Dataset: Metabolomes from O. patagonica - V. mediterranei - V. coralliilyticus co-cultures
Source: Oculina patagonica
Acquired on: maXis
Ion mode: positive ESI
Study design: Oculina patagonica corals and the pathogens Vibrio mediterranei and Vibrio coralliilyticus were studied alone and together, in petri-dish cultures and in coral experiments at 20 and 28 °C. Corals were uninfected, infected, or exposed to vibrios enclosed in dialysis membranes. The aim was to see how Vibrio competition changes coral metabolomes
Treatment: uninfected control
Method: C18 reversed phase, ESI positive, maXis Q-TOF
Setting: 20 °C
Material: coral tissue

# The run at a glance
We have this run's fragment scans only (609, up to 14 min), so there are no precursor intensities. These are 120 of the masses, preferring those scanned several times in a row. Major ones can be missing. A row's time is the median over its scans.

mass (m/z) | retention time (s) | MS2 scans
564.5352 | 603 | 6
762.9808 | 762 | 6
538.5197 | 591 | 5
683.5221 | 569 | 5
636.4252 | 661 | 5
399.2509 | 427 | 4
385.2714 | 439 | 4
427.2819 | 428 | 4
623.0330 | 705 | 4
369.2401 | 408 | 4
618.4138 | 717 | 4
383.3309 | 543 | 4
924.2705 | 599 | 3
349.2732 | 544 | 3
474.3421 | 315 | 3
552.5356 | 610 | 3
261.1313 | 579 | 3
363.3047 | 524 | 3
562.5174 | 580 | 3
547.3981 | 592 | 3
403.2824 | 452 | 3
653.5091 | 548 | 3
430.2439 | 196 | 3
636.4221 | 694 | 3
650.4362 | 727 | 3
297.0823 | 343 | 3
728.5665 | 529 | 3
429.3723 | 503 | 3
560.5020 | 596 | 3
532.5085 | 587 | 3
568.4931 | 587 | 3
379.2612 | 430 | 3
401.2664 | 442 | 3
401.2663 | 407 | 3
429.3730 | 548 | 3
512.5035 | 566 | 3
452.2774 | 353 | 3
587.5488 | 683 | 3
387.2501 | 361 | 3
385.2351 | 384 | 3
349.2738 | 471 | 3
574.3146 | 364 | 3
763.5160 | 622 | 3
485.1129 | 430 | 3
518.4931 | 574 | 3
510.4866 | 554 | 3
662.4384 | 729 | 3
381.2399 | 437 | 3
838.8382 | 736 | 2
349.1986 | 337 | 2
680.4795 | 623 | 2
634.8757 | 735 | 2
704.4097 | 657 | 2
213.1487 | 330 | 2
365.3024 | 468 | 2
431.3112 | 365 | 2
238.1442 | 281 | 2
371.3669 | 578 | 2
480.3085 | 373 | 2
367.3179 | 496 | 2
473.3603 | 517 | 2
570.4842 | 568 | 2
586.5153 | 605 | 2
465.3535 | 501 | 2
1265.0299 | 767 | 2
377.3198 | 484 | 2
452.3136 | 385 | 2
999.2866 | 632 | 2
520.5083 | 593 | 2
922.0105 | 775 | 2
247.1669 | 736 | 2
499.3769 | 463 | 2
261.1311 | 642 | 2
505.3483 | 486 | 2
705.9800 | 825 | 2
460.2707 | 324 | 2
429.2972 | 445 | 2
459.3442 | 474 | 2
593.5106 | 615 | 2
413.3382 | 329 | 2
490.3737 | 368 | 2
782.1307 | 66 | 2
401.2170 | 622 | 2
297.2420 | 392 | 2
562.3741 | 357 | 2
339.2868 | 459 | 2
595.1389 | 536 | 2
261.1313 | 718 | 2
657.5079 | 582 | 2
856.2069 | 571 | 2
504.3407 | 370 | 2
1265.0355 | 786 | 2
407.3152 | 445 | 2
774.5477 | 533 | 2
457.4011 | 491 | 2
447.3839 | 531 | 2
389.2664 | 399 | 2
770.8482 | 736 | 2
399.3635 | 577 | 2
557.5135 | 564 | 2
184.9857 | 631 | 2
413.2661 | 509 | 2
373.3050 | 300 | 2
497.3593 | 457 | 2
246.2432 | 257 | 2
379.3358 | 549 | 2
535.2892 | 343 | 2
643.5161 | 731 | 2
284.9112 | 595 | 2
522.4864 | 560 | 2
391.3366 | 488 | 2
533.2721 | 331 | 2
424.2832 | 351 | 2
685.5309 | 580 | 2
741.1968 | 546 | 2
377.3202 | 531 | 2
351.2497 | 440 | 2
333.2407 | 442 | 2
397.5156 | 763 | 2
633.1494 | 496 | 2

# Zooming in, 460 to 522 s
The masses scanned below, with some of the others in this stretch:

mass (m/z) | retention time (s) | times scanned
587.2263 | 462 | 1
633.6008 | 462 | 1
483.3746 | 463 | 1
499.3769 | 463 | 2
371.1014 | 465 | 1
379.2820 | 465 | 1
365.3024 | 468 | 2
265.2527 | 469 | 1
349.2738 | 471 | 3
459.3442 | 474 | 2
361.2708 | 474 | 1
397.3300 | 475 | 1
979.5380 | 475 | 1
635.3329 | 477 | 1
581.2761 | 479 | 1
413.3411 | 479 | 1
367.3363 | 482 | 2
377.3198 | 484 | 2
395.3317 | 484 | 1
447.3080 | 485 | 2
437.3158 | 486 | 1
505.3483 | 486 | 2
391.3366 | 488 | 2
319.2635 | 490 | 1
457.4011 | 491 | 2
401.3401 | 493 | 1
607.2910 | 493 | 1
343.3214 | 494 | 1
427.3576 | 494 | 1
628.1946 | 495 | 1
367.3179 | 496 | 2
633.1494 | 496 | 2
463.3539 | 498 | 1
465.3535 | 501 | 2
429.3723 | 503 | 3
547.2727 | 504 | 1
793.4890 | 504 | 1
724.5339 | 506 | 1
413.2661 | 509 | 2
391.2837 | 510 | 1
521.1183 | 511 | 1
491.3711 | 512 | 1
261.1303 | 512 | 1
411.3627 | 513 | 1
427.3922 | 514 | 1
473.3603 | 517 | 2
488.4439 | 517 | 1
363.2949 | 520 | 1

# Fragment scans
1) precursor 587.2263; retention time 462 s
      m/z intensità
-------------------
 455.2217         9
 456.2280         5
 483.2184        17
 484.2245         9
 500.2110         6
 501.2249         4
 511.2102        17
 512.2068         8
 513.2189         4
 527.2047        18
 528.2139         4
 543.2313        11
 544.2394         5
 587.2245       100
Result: Best ion formula, uncertain: C35H31N4O5+. This scan alone may not settle the call.

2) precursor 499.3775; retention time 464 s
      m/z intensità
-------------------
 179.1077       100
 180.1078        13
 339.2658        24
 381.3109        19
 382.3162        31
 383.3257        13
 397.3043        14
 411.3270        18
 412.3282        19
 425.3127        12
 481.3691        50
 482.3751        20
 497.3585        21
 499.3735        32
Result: Best ion formula, uncertain: C32H51O4+.
Peak formulas, by exact mass: 499.3735 C32H51O4+ (precursor); 481.3691 C32H49O3+ (H2O lost); 411.3270 C28H43O2+ (C4H8O2 lost); 339.2658 C24H35O+; 179.1077 C11H15O2+

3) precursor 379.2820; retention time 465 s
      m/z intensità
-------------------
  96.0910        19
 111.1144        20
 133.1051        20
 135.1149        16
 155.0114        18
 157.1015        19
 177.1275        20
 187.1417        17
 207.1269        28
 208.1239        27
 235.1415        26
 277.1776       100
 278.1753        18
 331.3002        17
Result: Fragments with one fitting formula: 157.1015 C12H13+.

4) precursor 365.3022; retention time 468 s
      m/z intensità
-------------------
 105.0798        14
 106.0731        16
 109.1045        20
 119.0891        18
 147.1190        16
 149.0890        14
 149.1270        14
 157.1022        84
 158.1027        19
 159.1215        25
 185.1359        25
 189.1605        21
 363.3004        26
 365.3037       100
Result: Fragments with one fitting formula: 157.1022 C12H13+.

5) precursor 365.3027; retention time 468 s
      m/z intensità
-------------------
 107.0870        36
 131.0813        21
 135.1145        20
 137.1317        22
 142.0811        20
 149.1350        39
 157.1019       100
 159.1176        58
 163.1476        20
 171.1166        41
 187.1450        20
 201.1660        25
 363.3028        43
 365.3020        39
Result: Fragments with one fitting formula: 159.1176 C12H15+, 157.1019 C12H13+, 107.0870 C8H11+.

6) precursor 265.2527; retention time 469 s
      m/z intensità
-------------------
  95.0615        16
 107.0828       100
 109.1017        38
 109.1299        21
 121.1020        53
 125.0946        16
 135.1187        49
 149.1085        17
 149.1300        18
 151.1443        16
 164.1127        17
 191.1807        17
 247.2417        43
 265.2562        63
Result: Precursor loses H2O to 247.2417. Fragments with one fitting formula: 121.1020 C9H13+, 109.1017 C8H13+.

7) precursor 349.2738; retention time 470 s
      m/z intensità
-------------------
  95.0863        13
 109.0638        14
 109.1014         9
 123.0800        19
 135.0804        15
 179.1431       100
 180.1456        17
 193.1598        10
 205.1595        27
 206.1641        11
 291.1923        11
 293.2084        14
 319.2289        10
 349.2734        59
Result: Ion formula C22H37O3+; adduct and structure open.
Peak formulas, by exact mass: 349.2734 C22H37O3+ (precursor); 319.2289 C20H31O3+ (C2H6 lost); 205.1595 C14H21O+; 193.1598 C13H21O+; 179.1431 C12H19O+; 135.0804 C9H11O+; 123.0800 C8H11O+; 109.1014 C8H13+; 109.0638 C7H9O+; 95.0863 C7H11+

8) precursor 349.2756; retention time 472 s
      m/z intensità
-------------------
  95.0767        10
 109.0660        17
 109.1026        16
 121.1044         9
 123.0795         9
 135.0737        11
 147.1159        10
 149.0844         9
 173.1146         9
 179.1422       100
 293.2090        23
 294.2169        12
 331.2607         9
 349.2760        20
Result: Best ion formula, uncertain: C22H37O3+.
Peak formulas, by exact mass: 349.2760 C22H37O3+ (precursor); 331.2607 C22H35O2+ (H2O lost); 293.2090 C18H29O3+ (C4H8 lost); 179.1422 C12H19O+; 147.1159 C11H15+; 123.0795 C8H11O+; 109.1026 C8H13+; 109.0660 C7H9O+

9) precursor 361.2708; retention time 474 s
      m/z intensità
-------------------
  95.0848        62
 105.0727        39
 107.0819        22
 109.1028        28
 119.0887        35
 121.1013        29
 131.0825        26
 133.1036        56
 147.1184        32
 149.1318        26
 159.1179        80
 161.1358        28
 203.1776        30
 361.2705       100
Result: Fragments with one fitting formula: 159.1179 C12H15+, 121.1013 C9H13+.

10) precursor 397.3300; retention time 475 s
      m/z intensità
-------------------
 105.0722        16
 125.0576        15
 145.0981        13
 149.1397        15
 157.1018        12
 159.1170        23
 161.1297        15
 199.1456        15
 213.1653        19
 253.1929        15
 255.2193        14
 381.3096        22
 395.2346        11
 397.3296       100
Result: Fragments with one fitting formula: 159.1170 C12H15+, 157.1018 C12H13+, 149.1397 C5H17N4O+.

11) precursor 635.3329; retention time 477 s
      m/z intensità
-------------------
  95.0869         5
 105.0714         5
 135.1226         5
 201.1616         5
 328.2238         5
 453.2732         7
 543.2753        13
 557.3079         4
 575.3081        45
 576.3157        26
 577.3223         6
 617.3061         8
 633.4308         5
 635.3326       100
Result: Fragments with one fitting formula: 95.0869 C7H11+.

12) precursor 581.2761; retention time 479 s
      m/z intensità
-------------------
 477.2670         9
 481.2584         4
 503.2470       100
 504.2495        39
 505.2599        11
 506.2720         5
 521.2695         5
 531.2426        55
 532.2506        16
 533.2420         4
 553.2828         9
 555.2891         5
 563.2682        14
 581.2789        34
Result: Precursor loses H2O to 563.2682. Tentative formulas, best first: C34H37N4O5+ 0.12.

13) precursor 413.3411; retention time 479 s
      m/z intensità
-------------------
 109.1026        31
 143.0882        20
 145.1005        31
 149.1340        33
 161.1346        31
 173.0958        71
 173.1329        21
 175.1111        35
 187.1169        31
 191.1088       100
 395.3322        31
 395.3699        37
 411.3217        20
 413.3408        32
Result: Ion formula C28H45O2+; adduct and structure open. Some main peaks are unassigned, so the spectrum may be mixed.

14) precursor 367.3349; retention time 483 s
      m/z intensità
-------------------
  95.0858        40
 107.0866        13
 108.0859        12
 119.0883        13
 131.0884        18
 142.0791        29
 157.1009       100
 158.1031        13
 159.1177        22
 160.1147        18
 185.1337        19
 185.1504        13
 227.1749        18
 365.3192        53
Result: Ion formula C27H43+; adduct and structure open. This scan alone may not settle the call.

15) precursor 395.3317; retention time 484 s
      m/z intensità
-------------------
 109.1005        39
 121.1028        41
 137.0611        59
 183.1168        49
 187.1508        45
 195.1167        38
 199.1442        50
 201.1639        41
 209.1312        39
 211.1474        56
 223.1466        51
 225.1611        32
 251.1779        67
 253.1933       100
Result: Best ion formula, uncertain: C28H43O+. Another ion of the same compound would help confirm this. Some main peaks are unassigned, so the spectrum may be mixed.

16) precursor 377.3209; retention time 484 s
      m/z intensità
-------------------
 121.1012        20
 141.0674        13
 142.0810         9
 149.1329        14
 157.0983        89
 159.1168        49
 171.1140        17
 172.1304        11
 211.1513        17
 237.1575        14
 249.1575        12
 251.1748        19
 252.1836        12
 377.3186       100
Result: Ion formula C28H41+; adduct and structure open. This scan alone may not settle the call. Some main peaks are unassigned, so the spectrum may be mixed.

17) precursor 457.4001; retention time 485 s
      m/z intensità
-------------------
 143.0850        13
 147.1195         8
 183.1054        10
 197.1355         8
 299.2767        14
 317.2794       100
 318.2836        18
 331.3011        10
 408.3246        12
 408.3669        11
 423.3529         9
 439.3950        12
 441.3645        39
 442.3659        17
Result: Best ion formula, uncertain: C31H53O2+. This scan alone may not settle the call. Some main peaks are unassigned, so the spectrum may be mixed.

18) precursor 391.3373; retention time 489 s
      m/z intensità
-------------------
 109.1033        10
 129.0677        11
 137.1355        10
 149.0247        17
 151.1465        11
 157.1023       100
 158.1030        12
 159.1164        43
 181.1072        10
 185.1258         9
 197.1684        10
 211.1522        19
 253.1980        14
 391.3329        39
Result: Best ion formula, uncertain: C29H43+. Another ion of the same compound would help confirm this.
Peak formulas, by exact mass: 391.3329 C29H43+ (precursor); 159.1164 C12H15+; 157.1023 C12H13+

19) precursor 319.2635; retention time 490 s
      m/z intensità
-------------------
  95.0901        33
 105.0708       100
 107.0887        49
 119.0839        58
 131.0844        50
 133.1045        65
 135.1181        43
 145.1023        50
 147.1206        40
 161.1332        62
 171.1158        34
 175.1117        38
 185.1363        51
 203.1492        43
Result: Ion formula C21H35O2+; adduct and structure open. Some main peaks are unassigned, so the spectrum may be mixed.

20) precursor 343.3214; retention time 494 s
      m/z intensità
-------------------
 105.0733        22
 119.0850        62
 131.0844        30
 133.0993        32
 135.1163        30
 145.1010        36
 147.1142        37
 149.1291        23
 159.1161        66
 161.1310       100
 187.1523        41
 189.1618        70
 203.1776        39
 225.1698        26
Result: Unknown.

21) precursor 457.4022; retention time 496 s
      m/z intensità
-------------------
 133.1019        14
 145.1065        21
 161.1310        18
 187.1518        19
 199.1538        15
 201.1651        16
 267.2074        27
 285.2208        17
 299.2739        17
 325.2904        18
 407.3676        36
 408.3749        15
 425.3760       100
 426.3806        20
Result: Best ion formula, uncertain: C31H53O2+.
Peak formulas, by exact mass: 425.3760 C30H49O+ (CH4O lost); 407.3676 C30H47+; 325.2904 C24H37+; 299.2739 C22H35+; 285.2208 C20H29O+; 201.1651 C15H21+; 133.1019 C10H13+
Candidates for C31H52O2 [M+H]+, with the chance of each: Cornusalterin A, COC(C)(C)C=CCC(C)C1CCC2(C)C3=CCC4C(C)(C)C(O)CCC4(C)C3CCC12C, p=4%; COC1CC2C(C)(CCC3C2(C)CCC2(C)C4CC(C)(C)CCC4(C)CCC32C)C(C)C1=O, p=3%; C=C1C(O)CCC2(C)C1CC(OC)C1=C3CCC(C(C)CCC(CC)C(C)C)C3(C)CCC12, p=3%; not listed, p=90%

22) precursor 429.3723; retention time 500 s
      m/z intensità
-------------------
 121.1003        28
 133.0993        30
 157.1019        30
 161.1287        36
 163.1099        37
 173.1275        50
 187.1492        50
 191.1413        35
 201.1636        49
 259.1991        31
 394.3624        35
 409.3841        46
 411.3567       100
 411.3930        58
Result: Best ion formula, uncertain: C29H49O2+. Some main peaks are unassigned, so the spectrum may be mixed.

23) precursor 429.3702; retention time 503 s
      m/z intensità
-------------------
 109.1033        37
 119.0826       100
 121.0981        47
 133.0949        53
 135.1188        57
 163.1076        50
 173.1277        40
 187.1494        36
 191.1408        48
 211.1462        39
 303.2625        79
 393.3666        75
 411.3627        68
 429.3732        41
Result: Best ion formula, uncertain: C29H49O2+. Some main peaks are unassigned, so the spectrum may be mixed.

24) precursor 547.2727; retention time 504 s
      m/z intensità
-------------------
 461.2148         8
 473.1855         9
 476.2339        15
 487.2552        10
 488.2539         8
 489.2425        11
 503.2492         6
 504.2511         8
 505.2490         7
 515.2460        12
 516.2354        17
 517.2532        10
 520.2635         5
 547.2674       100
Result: Precursor loses HCN to 520.2635, CH4O to 515.2460, C2H4O2 to 487.2552.

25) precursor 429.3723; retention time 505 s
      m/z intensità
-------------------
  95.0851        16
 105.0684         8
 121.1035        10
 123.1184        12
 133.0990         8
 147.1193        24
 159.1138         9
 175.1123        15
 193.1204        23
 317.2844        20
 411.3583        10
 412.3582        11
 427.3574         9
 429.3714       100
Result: Ion formula C29H49O2+; adduct and structure open.

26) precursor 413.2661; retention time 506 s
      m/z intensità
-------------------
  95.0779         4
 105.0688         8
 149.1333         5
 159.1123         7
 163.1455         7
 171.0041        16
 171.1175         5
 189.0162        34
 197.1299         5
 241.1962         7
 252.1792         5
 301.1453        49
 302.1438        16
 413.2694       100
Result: Ion formula C24H38NaO4+; adduct and structure open.

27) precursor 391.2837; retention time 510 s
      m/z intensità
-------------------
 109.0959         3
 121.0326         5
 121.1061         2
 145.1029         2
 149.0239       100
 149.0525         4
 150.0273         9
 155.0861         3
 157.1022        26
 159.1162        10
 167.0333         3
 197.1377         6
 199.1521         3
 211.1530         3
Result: C24H39O4+; most likely C24H38O4 as [M+H]+. No structure assigned.
Peak formulas, by exact mass: 159.1162 C12H15+; 157.1022 C12H13+; 149.0239 C8H5O3+

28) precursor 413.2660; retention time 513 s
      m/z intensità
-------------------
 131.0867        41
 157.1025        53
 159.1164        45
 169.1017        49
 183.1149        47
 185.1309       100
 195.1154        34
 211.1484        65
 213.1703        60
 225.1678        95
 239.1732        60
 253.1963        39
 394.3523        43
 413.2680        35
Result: Comes out with scan 27, and the two masses fit one molecule, C24H38O4, as [M+H]+ there and [M+Na]+ here. The ion is then C24H38NaO4+.
Peak formulas, by exact mass: 413.2680 C24H38NaO4+ (precursor); 253.1963 C19H25+; 211.1484 C16H19+; 169.1017 C13H13+; 159.1164 C12H15+; 157.1025 C12H13+; 131.0867 C10H11+
Candidates for C24H38O4 [M+Na]+, with the chance of each: Diisooctyl phthalate, CC(C)CCCCCOC(=O)c1ccccc1C(=O)OCCCCCC(C)C, p=27%; Dioctyl Phthalate, CCCCCCCCOC(=O)c1ccccc1C(=O)OCCCCCCCC, p=16%; CCCCCCC(C)OC(=O)c1ccccc1C(=O)OC(C)CCCCCC, p=7%; 2-hexadecoxycarbonylbenzoic acid, CCCCCCCCCCCCCCCCOC(=O)c1ccccc1C(=O)O, p=3%; not listed, p=47%

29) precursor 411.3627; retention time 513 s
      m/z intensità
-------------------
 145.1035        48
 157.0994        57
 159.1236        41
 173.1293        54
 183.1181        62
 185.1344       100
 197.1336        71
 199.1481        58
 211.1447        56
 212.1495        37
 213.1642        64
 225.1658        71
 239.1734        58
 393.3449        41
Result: Best ion formula, uncertain: C29H47O+. Some main peaks are unassigned, so the spectrum may be mixed.

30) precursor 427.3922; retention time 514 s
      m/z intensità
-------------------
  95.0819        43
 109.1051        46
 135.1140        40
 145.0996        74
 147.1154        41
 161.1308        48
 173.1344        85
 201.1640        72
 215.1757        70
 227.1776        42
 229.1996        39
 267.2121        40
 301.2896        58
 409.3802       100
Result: Ion formula C30H51O+; adduct and structure open. Some main peaks are unassigned, so the spectrum may be mixed.

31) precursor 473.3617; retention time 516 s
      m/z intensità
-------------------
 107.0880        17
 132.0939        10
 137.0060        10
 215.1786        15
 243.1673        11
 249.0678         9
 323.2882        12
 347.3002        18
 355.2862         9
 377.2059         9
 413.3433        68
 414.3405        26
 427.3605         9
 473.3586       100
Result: Best ion formula, uncertain: C30H49O4+.

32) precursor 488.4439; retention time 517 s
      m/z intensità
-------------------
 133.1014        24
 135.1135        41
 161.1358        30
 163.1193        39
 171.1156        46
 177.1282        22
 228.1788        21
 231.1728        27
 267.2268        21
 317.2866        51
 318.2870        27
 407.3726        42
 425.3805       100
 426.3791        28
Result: Best ion formula, uncertain: C32H58NO2+. This scan alone may not settle the call. Some main peaks are unassigned, so the spectrum may be mixed.

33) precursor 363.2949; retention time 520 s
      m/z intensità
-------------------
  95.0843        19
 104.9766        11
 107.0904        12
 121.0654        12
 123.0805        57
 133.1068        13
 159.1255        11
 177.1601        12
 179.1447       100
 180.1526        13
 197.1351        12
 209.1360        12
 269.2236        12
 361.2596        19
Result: Unassigned.

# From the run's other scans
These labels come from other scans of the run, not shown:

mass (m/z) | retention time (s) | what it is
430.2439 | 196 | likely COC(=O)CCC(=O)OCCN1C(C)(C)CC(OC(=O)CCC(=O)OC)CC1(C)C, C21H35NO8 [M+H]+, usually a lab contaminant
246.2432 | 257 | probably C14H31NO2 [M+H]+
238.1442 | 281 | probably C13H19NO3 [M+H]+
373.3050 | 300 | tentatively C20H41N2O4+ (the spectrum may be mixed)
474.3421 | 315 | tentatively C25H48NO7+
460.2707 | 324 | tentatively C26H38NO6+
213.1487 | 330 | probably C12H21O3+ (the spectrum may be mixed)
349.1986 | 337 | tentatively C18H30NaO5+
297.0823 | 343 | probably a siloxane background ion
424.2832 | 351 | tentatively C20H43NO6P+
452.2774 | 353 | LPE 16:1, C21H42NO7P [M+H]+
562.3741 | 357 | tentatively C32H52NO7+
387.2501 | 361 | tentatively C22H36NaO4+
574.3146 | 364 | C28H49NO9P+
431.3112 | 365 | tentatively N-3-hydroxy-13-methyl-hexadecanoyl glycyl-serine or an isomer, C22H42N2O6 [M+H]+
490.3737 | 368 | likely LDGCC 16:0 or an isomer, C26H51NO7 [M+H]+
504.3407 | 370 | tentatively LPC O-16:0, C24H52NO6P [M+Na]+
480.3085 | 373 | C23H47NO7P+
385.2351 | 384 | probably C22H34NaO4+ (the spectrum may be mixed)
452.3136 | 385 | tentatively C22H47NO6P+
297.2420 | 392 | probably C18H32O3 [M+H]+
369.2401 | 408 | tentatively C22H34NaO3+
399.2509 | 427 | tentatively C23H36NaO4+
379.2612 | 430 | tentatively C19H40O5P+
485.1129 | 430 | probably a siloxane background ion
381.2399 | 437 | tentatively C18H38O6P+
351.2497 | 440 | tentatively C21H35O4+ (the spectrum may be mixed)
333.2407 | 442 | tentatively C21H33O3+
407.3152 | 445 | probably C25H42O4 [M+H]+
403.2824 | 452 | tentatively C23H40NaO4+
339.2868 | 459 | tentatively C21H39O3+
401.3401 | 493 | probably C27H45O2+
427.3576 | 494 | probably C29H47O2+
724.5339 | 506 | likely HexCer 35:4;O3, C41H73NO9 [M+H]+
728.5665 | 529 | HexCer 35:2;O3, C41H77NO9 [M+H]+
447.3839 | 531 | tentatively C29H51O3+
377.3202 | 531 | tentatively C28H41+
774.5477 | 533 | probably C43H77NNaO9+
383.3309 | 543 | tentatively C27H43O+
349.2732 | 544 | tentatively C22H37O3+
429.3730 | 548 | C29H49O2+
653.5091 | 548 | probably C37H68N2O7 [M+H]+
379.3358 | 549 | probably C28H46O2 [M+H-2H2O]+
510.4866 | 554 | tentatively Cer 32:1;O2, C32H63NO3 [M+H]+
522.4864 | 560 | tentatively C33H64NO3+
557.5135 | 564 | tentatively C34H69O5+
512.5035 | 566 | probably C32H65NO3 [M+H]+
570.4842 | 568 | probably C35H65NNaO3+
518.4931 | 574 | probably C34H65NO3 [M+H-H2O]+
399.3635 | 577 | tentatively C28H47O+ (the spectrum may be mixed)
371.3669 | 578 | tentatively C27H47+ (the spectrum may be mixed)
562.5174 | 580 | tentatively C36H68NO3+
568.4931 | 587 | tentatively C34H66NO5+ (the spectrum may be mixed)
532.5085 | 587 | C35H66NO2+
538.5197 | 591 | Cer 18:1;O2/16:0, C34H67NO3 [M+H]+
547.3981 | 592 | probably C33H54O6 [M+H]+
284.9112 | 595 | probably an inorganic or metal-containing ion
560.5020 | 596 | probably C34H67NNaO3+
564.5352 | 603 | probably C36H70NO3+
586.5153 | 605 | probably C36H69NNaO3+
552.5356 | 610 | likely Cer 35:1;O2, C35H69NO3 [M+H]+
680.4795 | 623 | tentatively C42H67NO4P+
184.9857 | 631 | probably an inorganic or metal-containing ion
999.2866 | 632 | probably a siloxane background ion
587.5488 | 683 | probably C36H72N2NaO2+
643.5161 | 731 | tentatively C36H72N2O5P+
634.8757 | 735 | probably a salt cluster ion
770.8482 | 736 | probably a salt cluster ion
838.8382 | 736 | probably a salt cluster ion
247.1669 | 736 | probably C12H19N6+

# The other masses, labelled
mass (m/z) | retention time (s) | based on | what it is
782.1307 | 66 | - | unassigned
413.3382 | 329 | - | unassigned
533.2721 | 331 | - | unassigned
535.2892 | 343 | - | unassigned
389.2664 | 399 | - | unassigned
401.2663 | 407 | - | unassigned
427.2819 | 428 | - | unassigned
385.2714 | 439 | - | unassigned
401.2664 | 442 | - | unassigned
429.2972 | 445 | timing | probably [M+Na]+ of the molecule that gives 407.3152 (C25H42O4)
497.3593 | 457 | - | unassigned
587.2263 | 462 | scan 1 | tentatively C35H31N4O5+
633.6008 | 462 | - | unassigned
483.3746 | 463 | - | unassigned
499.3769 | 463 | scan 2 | tentatively C32H51O4+
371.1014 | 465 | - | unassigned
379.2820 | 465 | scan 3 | unassigned
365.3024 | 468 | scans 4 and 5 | unassigned
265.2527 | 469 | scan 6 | unassigned
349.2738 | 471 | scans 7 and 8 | C22H37O3+
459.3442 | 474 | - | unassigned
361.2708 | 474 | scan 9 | unassigned
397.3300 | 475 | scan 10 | unassigned
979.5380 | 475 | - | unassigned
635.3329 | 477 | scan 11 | unassigned
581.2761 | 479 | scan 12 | unassigned
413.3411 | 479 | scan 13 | probably C28H45O2+ (the spectrum may be mixed)
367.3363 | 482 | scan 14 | probably C27H43+
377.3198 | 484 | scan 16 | probably C28H41+ (the spectrum may be mixed)
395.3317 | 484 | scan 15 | tentatively C28H43O+ (the spectrum may be mixed)
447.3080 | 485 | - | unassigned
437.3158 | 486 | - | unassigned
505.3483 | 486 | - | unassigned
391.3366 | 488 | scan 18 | tentatively C29H43+
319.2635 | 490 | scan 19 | probably C21H35O2+ (the spectrum may be mixed)
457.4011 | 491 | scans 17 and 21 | tentatively C31H53O2+ (the spectrum may be mixed)
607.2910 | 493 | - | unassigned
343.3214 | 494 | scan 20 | unassigned
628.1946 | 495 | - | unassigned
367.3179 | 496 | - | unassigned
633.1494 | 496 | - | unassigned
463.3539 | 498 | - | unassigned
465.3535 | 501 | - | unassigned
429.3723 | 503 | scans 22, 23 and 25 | tentatively C29H49O2+ (the spectrum may be mixed)
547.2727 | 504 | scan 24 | unassigned
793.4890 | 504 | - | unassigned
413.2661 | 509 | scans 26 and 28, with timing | probably [M+Na]+ of the molecule that gives 391.2837 (C24H38O4)
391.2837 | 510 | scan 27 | probably C24H38O4 [M+H]+
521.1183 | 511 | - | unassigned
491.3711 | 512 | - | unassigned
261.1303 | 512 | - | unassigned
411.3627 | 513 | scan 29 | tentatively C29H47O+ (the spectrum may be mixed)
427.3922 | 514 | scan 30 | probably C30H51O+ (the spectrum may be mixed)
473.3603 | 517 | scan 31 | tentatively C30H49O4+
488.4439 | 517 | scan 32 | tentatively C32H58NO2+ (the spectrum may be mixed)
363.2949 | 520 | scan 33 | unassigned
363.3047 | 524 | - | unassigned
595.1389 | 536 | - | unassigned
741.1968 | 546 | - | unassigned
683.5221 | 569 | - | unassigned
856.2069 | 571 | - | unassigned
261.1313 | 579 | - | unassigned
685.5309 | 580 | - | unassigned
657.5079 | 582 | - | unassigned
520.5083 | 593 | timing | probably [M+H-H2O]+ of the molecule that gives 538.5197 (Cer 18:1;O2/16:0)
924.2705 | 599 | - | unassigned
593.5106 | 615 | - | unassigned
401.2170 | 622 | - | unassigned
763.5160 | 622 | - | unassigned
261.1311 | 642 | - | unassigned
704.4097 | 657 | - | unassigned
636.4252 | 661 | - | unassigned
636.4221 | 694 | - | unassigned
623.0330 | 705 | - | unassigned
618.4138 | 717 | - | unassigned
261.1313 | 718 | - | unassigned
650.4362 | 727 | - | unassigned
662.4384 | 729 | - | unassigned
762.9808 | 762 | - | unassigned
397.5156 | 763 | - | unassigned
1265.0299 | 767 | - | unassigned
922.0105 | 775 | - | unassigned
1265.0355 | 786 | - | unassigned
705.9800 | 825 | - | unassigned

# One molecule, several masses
- At 445 s, 2 masses probably come from one molecule, C25H42O4: 407.3152 [M+H]+ and 429.2972 [M+Na]+.
- At 510 s, 2 masses probably come from one molecule, C24H38O4: 391.2837 [M+H]+ and 413.2661 [M+Na]+.
- At 591 s, 2 masses probably come from one molecule, Cer 18:1;O2/16:0 (C34H67NO3): 538.5197 [M+H]+ and 520.5083 [M+H-H2O]+.